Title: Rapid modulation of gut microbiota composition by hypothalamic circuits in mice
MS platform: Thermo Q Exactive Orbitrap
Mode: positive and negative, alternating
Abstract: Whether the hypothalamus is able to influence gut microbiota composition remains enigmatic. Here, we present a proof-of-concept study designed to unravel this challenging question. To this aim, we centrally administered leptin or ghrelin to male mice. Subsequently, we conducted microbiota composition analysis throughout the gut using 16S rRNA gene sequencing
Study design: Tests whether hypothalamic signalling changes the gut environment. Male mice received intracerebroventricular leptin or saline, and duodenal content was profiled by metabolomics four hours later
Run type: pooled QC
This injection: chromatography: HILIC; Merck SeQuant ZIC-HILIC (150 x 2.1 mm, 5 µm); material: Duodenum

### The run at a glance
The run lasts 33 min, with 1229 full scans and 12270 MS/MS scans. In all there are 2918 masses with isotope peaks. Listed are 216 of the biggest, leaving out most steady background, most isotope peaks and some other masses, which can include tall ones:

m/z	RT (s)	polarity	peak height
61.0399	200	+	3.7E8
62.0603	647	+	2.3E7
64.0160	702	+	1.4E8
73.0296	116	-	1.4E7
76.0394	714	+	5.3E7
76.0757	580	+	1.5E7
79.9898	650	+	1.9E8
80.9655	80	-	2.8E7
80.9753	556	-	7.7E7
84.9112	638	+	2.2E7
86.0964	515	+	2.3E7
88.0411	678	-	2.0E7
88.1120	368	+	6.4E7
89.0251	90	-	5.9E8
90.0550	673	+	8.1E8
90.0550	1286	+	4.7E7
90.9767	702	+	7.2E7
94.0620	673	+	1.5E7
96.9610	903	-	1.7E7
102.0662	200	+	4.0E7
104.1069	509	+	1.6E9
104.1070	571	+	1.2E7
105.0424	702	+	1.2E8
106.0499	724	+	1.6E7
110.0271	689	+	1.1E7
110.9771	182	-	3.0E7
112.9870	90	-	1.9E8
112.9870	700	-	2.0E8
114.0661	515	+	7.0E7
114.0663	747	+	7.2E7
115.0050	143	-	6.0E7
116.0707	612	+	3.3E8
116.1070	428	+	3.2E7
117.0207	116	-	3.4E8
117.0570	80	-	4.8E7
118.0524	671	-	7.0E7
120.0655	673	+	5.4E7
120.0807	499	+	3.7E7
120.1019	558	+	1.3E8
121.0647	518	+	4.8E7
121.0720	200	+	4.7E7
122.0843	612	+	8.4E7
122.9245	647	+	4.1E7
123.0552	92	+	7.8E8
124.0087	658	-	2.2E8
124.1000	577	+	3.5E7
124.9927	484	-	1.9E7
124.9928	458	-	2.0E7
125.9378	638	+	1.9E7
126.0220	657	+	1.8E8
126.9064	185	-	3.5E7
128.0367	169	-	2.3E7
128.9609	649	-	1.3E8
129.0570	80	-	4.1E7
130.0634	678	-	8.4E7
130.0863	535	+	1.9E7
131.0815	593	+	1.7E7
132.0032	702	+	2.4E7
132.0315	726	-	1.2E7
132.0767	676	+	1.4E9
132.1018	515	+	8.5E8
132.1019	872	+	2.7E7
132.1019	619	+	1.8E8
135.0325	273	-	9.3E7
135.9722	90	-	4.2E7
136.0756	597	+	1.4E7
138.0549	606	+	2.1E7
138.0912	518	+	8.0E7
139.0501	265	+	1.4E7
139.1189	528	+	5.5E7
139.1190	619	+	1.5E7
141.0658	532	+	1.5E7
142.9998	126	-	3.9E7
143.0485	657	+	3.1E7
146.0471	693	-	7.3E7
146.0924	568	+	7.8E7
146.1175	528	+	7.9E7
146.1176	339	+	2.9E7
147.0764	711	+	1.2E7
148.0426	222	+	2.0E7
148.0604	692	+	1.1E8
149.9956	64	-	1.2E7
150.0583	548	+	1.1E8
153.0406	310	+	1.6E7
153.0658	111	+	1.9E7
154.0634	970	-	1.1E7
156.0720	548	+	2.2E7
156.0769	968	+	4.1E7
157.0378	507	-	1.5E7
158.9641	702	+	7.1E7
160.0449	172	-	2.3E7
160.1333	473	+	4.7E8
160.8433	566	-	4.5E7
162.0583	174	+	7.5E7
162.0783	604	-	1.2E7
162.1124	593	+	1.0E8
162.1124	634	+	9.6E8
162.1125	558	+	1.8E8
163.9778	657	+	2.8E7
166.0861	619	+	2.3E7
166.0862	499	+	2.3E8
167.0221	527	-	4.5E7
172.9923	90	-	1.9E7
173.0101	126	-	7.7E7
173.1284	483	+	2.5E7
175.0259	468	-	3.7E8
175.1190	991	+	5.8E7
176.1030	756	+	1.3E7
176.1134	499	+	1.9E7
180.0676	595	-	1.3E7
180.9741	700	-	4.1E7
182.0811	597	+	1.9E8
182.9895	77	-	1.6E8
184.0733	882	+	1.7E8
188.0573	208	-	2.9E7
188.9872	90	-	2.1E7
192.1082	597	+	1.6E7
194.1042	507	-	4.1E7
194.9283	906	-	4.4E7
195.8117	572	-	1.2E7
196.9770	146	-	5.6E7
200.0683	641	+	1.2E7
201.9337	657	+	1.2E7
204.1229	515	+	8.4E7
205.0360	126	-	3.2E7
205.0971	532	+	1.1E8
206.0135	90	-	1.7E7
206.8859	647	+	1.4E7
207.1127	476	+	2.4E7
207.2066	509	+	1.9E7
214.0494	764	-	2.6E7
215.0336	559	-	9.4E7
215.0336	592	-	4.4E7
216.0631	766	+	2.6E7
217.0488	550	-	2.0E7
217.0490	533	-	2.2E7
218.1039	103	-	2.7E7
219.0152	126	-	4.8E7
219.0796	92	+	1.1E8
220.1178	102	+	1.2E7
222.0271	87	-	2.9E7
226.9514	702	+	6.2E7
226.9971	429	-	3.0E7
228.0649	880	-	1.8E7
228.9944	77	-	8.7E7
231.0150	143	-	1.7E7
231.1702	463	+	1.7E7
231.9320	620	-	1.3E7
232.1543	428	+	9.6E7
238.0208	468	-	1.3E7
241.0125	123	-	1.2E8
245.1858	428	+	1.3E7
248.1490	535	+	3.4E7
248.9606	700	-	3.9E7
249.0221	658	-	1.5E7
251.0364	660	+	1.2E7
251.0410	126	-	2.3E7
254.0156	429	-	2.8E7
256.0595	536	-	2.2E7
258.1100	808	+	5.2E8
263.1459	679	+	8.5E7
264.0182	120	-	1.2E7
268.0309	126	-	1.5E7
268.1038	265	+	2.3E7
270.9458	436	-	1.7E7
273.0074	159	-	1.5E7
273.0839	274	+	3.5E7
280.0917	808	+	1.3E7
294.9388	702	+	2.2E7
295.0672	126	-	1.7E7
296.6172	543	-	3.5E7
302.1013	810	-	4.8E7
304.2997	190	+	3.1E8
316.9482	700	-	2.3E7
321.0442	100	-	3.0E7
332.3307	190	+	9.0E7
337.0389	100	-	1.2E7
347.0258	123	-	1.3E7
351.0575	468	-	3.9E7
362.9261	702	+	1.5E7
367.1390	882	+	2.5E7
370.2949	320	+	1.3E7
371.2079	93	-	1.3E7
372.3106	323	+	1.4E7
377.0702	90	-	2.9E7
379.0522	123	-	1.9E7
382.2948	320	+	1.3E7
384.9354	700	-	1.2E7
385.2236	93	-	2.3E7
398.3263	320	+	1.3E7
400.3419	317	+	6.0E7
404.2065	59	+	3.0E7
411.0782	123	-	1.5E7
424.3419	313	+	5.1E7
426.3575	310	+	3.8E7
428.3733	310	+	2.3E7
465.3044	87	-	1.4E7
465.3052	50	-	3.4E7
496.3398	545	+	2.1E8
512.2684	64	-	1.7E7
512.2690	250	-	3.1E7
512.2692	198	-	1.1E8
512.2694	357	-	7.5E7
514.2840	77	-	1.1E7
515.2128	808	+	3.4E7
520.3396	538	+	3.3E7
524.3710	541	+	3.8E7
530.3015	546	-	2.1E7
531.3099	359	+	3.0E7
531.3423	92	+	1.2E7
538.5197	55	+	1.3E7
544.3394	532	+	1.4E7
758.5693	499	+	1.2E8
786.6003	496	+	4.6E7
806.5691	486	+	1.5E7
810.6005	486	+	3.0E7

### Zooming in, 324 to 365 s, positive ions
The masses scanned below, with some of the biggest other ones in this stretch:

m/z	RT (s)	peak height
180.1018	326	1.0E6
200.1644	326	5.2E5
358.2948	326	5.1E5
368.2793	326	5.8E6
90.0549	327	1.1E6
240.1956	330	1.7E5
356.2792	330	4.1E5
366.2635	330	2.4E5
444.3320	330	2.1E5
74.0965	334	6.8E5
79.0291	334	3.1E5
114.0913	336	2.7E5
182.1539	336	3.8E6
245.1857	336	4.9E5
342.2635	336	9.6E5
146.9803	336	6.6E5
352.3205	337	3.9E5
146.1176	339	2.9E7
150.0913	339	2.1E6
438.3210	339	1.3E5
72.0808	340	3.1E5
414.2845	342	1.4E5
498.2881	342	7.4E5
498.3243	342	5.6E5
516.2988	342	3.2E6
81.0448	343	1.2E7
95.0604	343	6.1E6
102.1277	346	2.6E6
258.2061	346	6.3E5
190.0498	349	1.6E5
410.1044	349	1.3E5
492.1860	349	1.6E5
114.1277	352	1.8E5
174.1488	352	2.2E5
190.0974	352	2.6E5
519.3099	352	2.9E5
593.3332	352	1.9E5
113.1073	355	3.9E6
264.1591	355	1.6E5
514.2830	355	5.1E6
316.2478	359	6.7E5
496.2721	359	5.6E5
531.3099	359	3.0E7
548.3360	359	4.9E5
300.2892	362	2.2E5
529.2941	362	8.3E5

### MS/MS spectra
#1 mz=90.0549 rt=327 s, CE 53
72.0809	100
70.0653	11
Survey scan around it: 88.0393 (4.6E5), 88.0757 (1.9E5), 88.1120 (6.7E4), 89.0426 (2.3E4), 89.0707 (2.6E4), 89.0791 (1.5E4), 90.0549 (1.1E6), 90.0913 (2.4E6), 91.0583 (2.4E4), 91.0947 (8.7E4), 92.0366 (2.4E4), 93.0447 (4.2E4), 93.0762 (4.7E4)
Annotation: The ion is C3H8NO2+. Some main peaks are unassigned, so the spectrum may be mixed. The spectrum may be mixed.

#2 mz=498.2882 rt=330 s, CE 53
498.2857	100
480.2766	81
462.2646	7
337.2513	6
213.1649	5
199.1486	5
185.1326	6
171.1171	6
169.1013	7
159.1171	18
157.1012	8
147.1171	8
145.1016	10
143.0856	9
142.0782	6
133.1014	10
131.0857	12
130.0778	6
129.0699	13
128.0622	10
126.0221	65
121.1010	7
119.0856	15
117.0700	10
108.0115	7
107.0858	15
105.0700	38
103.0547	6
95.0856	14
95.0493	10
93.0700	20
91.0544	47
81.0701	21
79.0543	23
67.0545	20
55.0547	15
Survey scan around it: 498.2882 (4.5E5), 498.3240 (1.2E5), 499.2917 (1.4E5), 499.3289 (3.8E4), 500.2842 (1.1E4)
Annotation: By mass alone: 171.1171 C13H15+, 169.1013 C13H13+, 159.1171 C12H15+, 157.1012 C12H13+, 147.1171 C11H15+, 145.1016 C11H13+, 143.0856 C11H11+, 133.1014 C10H13+, 131.0857 C10H11+, 129.0699 C10H9+, 121.1010 C9H13+, 119.0856 C9H11+, 117.0700 C9H9+, 107.0858 C8H11+, 105.0700 C8H9+, 103.0547 C8H7+, 95.0856 C7H11+, 95.0493 C6H7O+, 93.0700 C7H9+, 91.0544 C7H7+, 81.0701 C6H9+, 79.0543 C6H7+, 67.0545 C5H7+, 55.0547 C4H7+. No confident formula. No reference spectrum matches.

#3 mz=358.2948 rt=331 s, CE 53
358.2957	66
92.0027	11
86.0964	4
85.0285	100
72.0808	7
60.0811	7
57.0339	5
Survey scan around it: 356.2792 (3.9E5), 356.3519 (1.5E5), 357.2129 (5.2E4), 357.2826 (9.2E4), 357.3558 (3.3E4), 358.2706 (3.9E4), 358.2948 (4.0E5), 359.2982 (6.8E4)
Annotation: Ion formula probably C20H40NO4+. (p = 0.83). Likely class: Fatty Acyls.
Annotated peaks: 358.2957 = C20H40NO4+ (precursor); 85.0285 = C4H5O2+; 72.0808 = C4H10N+; 60.0811 = C3H10N+; 57.0339 = C3H5O+

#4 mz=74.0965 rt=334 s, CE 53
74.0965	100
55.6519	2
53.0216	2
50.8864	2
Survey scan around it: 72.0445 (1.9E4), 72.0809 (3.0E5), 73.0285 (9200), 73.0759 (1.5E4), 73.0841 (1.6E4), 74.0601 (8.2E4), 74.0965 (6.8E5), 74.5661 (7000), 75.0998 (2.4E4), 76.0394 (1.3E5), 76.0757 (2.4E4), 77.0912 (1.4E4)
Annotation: The ion is C4H12N+. This scan alone may not settle the call.

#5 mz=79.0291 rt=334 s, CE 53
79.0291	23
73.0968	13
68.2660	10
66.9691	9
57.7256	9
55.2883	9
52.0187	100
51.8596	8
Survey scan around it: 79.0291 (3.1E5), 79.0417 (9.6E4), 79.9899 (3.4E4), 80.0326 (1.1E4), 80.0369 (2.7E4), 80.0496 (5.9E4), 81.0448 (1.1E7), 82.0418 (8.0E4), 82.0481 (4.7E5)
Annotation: C4H3N2+; most likely C4H2N2 as [M+H]+. No structure assigned. (p = 0.75).
Annotated peaks: 79.0291 = C4H3N2+ (precursor); 52.0187 = C3H2N+ (HCN lost)
Ranked candidates for C4H2N2 [M+H]+: fumaronitrile, N#CC=CC#N 0.13; none of these 0.87

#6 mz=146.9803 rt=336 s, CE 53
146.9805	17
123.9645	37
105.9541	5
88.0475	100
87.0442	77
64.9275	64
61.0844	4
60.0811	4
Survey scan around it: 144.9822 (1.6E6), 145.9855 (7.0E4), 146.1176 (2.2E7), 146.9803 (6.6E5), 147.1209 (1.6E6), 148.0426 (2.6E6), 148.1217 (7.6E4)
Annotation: Reads as inorganic or metal-containing ion. This scan alone may not settle the call. (p = 0.78) The spectrum may be mixed.

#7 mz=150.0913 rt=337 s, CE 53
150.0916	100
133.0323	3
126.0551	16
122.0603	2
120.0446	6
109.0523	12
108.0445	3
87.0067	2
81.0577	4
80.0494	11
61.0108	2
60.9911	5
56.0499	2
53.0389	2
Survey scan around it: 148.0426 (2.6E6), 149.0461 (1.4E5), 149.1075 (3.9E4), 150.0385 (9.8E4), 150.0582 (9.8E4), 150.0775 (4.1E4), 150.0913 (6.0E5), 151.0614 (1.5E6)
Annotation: The ion is C9H12NO+. (p = 0.97).
Annotated peaks: 150.0916 = C9H12NO+ (precursor); 122.0603 = C7H8NO+ (C2H4 lost); 120.0446 = C7H6NO+ (C2H6 lost); 109.0523 = C6H7NO+•; 108.0445 = C6H6NO+ (C3H6 lost); 80.0494 = C5H6N+ (C4H6O lost); 56.0499 = C3H6N+ (C6H6O lost); 53.0389 = C4H5+ (C5H7NO lost)

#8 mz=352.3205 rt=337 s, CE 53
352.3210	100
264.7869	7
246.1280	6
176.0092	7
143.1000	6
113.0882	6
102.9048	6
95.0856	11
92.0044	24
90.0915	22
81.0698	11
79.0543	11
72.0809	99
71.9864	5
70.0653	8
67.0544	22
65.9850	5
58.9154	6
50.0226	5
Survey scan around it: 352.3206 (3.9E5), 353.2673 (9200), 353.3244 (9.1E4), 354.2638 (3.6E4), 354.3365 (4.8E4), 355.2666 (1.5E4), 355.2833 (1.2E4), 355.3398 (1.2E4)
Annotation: C22H42NO2+; most likely C22H41NO2 as [M+H]+. No structure assigned. (p = 0.89). Likely class: Fatty Acyls.
Annotated peaks: 352.3210 = C22H42NO2+ (precursor); 95.0856 = C7H11+; 90.0915 = C4H12NO+; 81.0698 = C6H9+; 79.0543 = C6H7+; 72.0809 = C4H10N+; 70.0653 = C4H8N+; 67.0544 = C5H7+
Ranked candidates for C22H41NO2 [M+H]+: 2-(dimethylamino)ethyl (9Z,12Z)-octadeca-9,12-dienoate, CCCCCC=CCC=CCCCCCCCC(=O)OCCN(C)C 0.25; CCCCCC=CCC=CCCCCCCCC(=O)OC(C)N(C)C (in silico) 0.07; none of these 0.68

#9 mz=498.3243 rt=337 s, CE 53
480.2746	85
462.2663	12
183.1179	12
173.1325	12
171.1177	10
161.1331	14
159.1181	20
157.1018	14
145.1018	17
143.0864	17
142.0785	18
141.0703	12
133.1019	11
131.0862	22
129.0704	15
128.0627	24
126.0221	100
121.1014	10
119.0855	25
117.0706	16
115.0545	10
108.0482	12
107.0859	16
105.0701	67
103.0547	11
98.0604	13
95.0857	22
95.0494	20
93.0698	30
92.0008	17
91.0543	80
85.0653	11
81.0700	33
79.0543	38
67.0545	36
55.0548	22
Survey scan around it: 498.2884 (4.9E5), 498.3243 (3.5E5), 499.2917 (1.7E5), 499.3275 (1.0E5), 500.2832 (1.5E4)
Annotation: Ion formula probably C27H48NO5S+. The call may need more than this one scan. (p = 0.72) The spectrum may be mixed.
Annotated peaks: 183.1179 = C14H15+; 173.1325 = C13H17+; 171.1177 = C13H15+; 161.1331 = C12H17+; 157.1018 = C12H13+; 145.1018 = C11H13+; 143.0864 = C11H11+; 142.0785 = C11H10+•; 141.0703 = C11H9+; 133.1019 = C10H13+; 131.0862 = C10H11+; 129.0704 = C10H9+; 128.0627 = C10H8+•; 126.0221 = C2H8NO3S+; 121.1014 = C9H13+; 119.0855 = C9H11+; 117.0706 = C9H9+; 115.0545 = C9H7+; 108.0482 = C3H10NOS+; 107.0859 = C8H11+; 105.0701 = C8H9+; 103.0547 = C8H7+; 98.0604 = C5H8NO+; 95.0857 = C7H11+; 95.0494 = C6H7O+; 93.0698 = C7H9+; 91.0543 = C7H7+; 85.0653 = C5H9O+; 81.0700 = C6H9+; 79.0543 = C6H7+; 67.0545 = C5H7+; 55.0548 = C4H7+
Ranked candidates for C27H47NO5S [M+H]+: CC(CCC(=O)NCCS(C)=O)C1CCC2C3C(O)C(O)C4CC(O)CCC4(C)C3CCC12C (in silico) 0.11; CC(CCC(=O)NCCS(C)=O)C1CCC2C3C(O)CC4CC(O)CCC4(C)C3CC(O)C12C 0.03; none of these 0.86

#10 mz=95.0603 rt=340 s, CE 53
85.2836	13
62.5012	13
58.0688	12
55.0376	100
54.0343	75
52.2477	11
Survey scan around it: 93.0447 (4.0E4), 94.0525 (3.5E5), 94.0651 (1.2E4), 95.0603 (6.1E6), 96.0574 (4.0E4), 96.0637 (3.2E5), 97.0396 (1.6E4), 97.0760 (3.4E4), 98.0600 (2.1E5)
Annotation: The ion is C5H7N2+. Some main peaks are unassigned, so the spectrum may be mixed.

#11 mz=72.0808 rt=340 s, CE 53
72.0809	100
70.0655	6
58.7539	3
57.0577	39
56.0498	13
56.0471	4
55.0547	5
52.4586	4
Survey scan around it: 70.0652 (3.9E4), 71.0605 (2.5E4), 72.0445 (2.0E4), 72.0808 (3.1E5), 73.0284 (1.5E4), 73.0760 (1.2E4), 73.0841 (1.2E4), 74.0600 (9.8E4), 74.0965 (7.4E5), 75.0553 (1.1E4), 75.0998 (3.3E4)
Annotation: C4H10N+; most likely C4H9N as [M+H]+. No structure assigned. (p = 0.87). Likely class: Organonitrogen compounds.
Annotated peaks: 72.0809 = C4H10N+ (precursor); 56.0498 = C3H6N+ (CH4 lost); 55.0547 = C4H7+ (NH3 lost)

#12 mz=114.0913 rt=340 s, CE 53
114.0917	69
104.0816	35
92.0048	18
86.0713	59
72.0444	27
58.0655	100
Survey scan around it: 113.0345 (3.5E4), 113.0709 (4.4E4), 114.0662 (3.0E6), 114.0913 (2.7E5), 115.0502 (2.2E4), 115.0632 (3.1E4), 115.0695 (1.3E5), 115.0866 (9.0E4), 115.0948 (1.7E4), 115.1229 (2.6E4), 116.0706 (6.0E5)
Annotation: C6H12NO+; most likely C6H11NO as [M+H]+. No structure assigned. (p = 0.78) The spectrum may be mixed.
Annotated peaks: 114.0917 = C6H12NO+ (precursor); 72.0444 = C3H6NO+ (C3H6 lost); 58.0655 = C3H8N+ (C3H4O lost)

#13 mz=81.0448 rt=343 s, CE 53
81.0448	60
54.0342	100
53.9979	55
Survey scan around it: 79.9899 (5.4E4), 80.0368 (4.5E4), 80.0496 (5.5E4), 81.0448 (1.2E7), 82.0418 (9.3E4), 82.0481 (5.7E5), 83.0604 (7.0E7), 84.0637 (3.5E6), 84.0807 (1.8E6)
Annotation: Ion formula probably C4H5N2+. (p = 0.77).
Annotated peaks: 81.0448 = C4H5N2+ (precursor); 54.0342 = C3H4N+ (HCN lost)
Ranked candidates for C4H4N2 [M+H]+: Pyrimidine, c1cncnc1 0.35; Pyrazine, c1cnccn1 0.07; Pyridazine, c1ccnnc1 0.03; none of these 0.55

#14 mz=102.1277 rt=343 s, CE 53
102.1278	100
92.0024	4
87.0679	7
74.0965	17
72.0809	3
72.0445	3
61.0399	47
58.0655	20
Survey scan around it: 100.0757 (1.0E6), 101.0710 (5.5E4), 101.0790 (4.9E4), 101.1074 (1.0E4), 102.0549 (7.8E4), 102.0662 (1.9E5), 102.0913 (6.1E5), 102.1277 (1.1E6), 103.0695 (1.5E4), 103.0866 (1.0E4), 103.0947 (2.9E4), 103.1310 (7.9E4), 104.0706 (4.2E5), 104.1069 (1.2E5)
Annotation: The ion is C6H16N+. This scan alone may not settle the call.

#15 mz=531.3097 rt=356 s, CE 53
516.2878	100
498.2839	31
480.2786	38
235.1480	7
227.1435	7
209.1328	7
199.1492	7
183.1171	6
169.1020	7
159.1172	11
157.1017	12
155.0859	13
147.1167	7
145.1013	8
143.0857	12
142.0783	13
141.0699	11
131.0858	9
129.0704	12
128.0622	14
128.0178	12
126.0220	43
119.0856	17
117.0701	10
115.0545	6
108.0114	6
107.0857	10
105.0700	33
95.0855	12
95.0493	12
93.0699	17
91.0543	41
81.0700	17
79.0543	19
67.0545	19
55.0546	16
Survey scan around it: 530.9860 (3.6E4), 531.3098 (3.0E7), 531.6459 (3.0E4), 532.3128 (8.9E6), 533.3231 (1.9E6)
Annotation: Ion formula probably C26H47N2O7S+. Another ion of the same compound would help confirm this. (p = 0.62).
Annotated peaks: 516.2878 = C25H44N2O7S+•; 227.1435 = C16H19O+; 199.1492 = C15H19+; 183.1171 = C14H15+; 169.1020 = C13H13+; 159.1172 = C12H15+; 157.1017 = C12H13+; 155.0859 = C12H11+; 147.1167 = C11H15+; 145.1013 = C11H13+; 143.0857 = C11H11+; 142.0783 = C11H10+•; 141.0699 = C11H9+; 131.0858 = C10H11+; 129.0704 = C10H9+; 128.0622 = C10H8+•; 126.0220 = C2H8NO3S+; 119.0856 = C9H11+; 117.0701 = C9H9+; 115.0545 = C9H7+; 108.0114 = C2H6NO2S+; 107.0857 = C8H11+; 105.0700 = C8H9+; 95.0855 = C7H11+; 95.0493 = C6H7O+; 93.0699 = C7H9+; 91.0543 = C7H7+; 81.0700 = C6H9+; 79.0543 = C6H7+; 67.0545 = C5H7+; 55.0546 = C4H7+

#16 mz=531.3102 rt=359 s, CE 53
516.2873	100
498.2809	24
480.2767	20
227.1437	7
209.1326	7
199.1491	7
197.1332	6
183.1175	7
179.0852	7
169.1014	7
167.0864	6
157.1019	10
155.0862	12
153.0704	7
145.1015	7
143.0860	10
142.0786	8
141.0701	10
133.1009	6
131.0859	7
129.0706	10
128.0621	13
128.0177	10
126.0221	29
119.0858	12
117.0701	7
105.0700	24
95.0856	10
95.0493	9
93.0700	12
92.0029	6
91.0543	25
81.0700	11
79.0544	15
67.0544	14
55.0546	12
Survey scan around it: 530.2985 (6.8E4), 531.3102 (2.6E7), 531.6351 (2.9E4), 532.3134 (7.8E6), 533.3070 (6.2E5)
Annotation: By mass alone: 169.1014 C13H13+, 153.0704 C12H9+, 145.1015 C11H13+, 143.0860 C11H11+, 141.0701 C11H9+, 133.1009 C10H13+, 131.0859 C10H11+, 119.0858 C9H11+, 117.0701 C9H9+, 105.0700 C8H9+, 95.0856 C7H11+, 95.0493 C6H7O+, 93.0700 C7H9+, 91.0543 C7H7+, 81.0700 C6H9+, 79.0544 C6H7+, 67.0544 C5H7+, 55.0546 C4H7+. No confident formula. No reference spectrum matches. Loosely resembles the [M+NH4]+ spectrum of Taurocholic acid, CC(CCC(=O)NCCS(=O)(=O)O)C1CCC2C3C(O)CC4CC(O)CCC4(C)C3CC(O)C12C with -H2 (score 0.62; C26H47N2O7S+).

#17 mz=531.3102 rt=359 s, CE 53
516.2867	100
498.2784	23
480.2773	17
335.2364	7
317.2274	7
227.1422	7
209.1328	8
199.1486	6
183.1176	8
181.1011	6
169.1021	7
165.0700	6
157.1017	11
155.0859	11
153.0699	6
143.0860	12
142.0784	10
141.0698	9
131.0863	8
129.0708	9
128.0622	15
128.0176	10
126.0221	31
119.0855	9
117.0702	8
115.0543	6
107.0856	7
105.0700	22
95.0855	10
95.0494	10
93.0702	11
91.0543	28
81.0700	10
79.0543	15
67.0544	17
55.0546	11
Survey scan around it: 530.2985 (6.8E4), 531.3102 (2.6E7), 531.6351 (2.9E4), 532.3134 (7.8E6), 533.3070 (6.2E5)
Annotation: By mass alone: 157.1017 C12H13+, 155.0859 C12H11+, 143.0860 C11H11+, 141.0698 C11H9+, 119.0855 C9H11+, 117.0702 C9H9+, 115.0543 C9H7+, 107.0856 C8H11+, 105.0700 C8H9+, 95.0855 C7H11+, 95.0494 C6H7O+, 93.0702 C7H9+, 91.0543 C7H7+, 81.0700 C6H9+, 79.0543 C6H7+, 67.0544 C5H7+, 55.0546 C4H7+. Ranked ion formulas (unconfirmed): C26H47N2O7S+ 0.33. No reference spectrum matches.

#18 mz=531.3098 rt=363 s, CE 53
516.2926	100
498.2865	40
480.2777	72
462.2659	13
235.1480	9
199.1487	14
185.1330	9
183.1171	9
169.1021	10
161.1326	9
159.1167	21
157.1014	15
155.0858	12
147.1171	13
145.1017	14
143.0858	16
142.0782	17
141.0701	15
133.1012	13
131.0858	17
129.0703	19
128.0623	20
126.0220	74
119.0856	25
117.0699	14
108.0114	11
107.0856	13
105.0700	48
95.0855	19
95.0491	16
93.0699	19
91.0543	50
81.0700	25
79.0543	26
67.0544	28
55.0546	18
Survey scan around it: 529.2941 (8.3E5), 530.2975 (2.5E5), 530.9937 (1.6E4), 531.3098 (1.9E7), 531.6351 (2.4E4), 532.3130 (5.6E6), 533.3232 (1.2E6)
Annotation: Ion formula probably C26H47N2O7S+. Another ion of the same compound would help confirm this. (p = 0.56).
Annotated peaks: 199.1487 = C15H19+; 185.1330 = C14H17+; 183.1171 = C14H15+; 169.1021 = C13H13+; 161.1326 = C12H17+; 159.1167 = C12H15+; 157.1014 = C12H13+; 155.0858 = C12H11+; 147.1171 = C11H15+; 145.1017 = C11H13+; 143.0858 = C11H11+; 142.0782 = C11H10+•; 141.0701 = C11H9+; 133.1012 = C10H13+; 131.0858 = C10H11+; 129.0703 = C10H9+; 128.0623 = C10H8+•; 126.0220 = C2H8NO3S+; 119.0856 = C9H11+; 117.0699 = C9H9+; 108.0114 = C2H6NO2S+; 107.0856 = C8H11+; 105.0700 = C8H9+; 95.0855 = C7H11+; 95.0491 = C6H7O+; 93.0699 = C7H9+; 91.0543 = C7H7+; 81.0700 = C6H9+; 79.0543 = C6H7+; 67.0544 = C5H7+; 55.0546 = C4H7+

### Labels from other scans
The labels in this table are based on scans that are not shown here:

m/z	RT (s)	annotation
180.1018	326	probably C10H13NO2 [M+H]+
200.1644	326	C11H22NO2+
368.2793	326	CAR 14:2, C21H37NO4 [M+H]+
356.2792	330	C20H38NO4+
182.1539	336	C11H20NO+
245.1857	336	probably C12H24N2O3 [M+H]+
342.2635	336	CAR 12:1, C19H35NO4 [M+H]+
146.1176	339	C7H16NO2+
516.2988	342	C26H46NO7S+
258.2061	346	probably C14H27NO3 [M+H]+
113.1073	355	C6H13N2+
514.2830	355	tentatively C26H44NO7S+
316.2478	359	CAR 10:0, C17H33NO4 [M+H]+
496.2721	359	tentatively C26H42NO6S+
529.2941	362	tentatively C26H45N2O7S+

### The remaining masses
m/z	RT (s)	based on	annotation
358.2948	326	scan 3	tentatively C20H40NO4+
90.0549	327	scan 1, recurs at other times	probably C3H8NO2+ (the spectrum may be mixed) (perhaps background, or a peak's tail)
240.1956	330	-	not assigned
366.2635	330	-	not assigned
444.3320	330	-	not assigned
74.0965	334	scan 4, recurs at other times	probably C4H12N+ (perhaps background, or a peak's tail)
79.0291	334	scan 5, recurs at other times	probably C4H2N2 [M+H]+ (perhaps background, or a peak's tail)
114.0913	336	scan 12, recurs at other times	probably C6H11NO [M+H]+ (the spectrum may be mixed) (perhaps background, or a peak's tail)
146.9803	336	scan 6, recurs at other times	probably an inorganic or metal-containing ion (perhaps background, or a peak's tail)
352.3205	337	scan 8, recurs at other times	probably C22H41NO2 [M+H]+ (perhaps background, or a peak's tail)
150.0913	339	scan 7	C9H12NO+
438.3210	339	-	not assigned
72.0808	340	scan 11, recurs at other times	probably C4H9N [M+H]+ (perhaps background, or a peak's tail)
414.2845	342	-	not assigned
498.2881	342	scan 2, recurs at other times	not assigned (perhaps background, or a peak's tail)
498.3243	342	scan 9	tentatively C27H48NO5S+ (the spectrum may be mixed)
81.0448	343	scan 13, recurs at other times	tentatively C4H5N2+ (perhaps background, or a peak's tail)
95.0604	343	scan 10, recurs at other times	probably C5H7N2+ (the spectrum may be mixed) (perhaps background, or a peak's tail)
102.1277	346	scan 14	probably C6H16N+
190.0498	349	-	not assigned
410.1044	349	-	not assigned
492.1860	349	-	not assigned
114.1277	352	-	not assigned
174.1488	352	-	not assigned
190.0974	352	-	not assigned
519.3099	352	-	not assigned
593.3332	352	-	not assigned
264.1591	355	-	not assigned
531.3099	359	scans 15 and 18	tentatively C26H47N2O7S+
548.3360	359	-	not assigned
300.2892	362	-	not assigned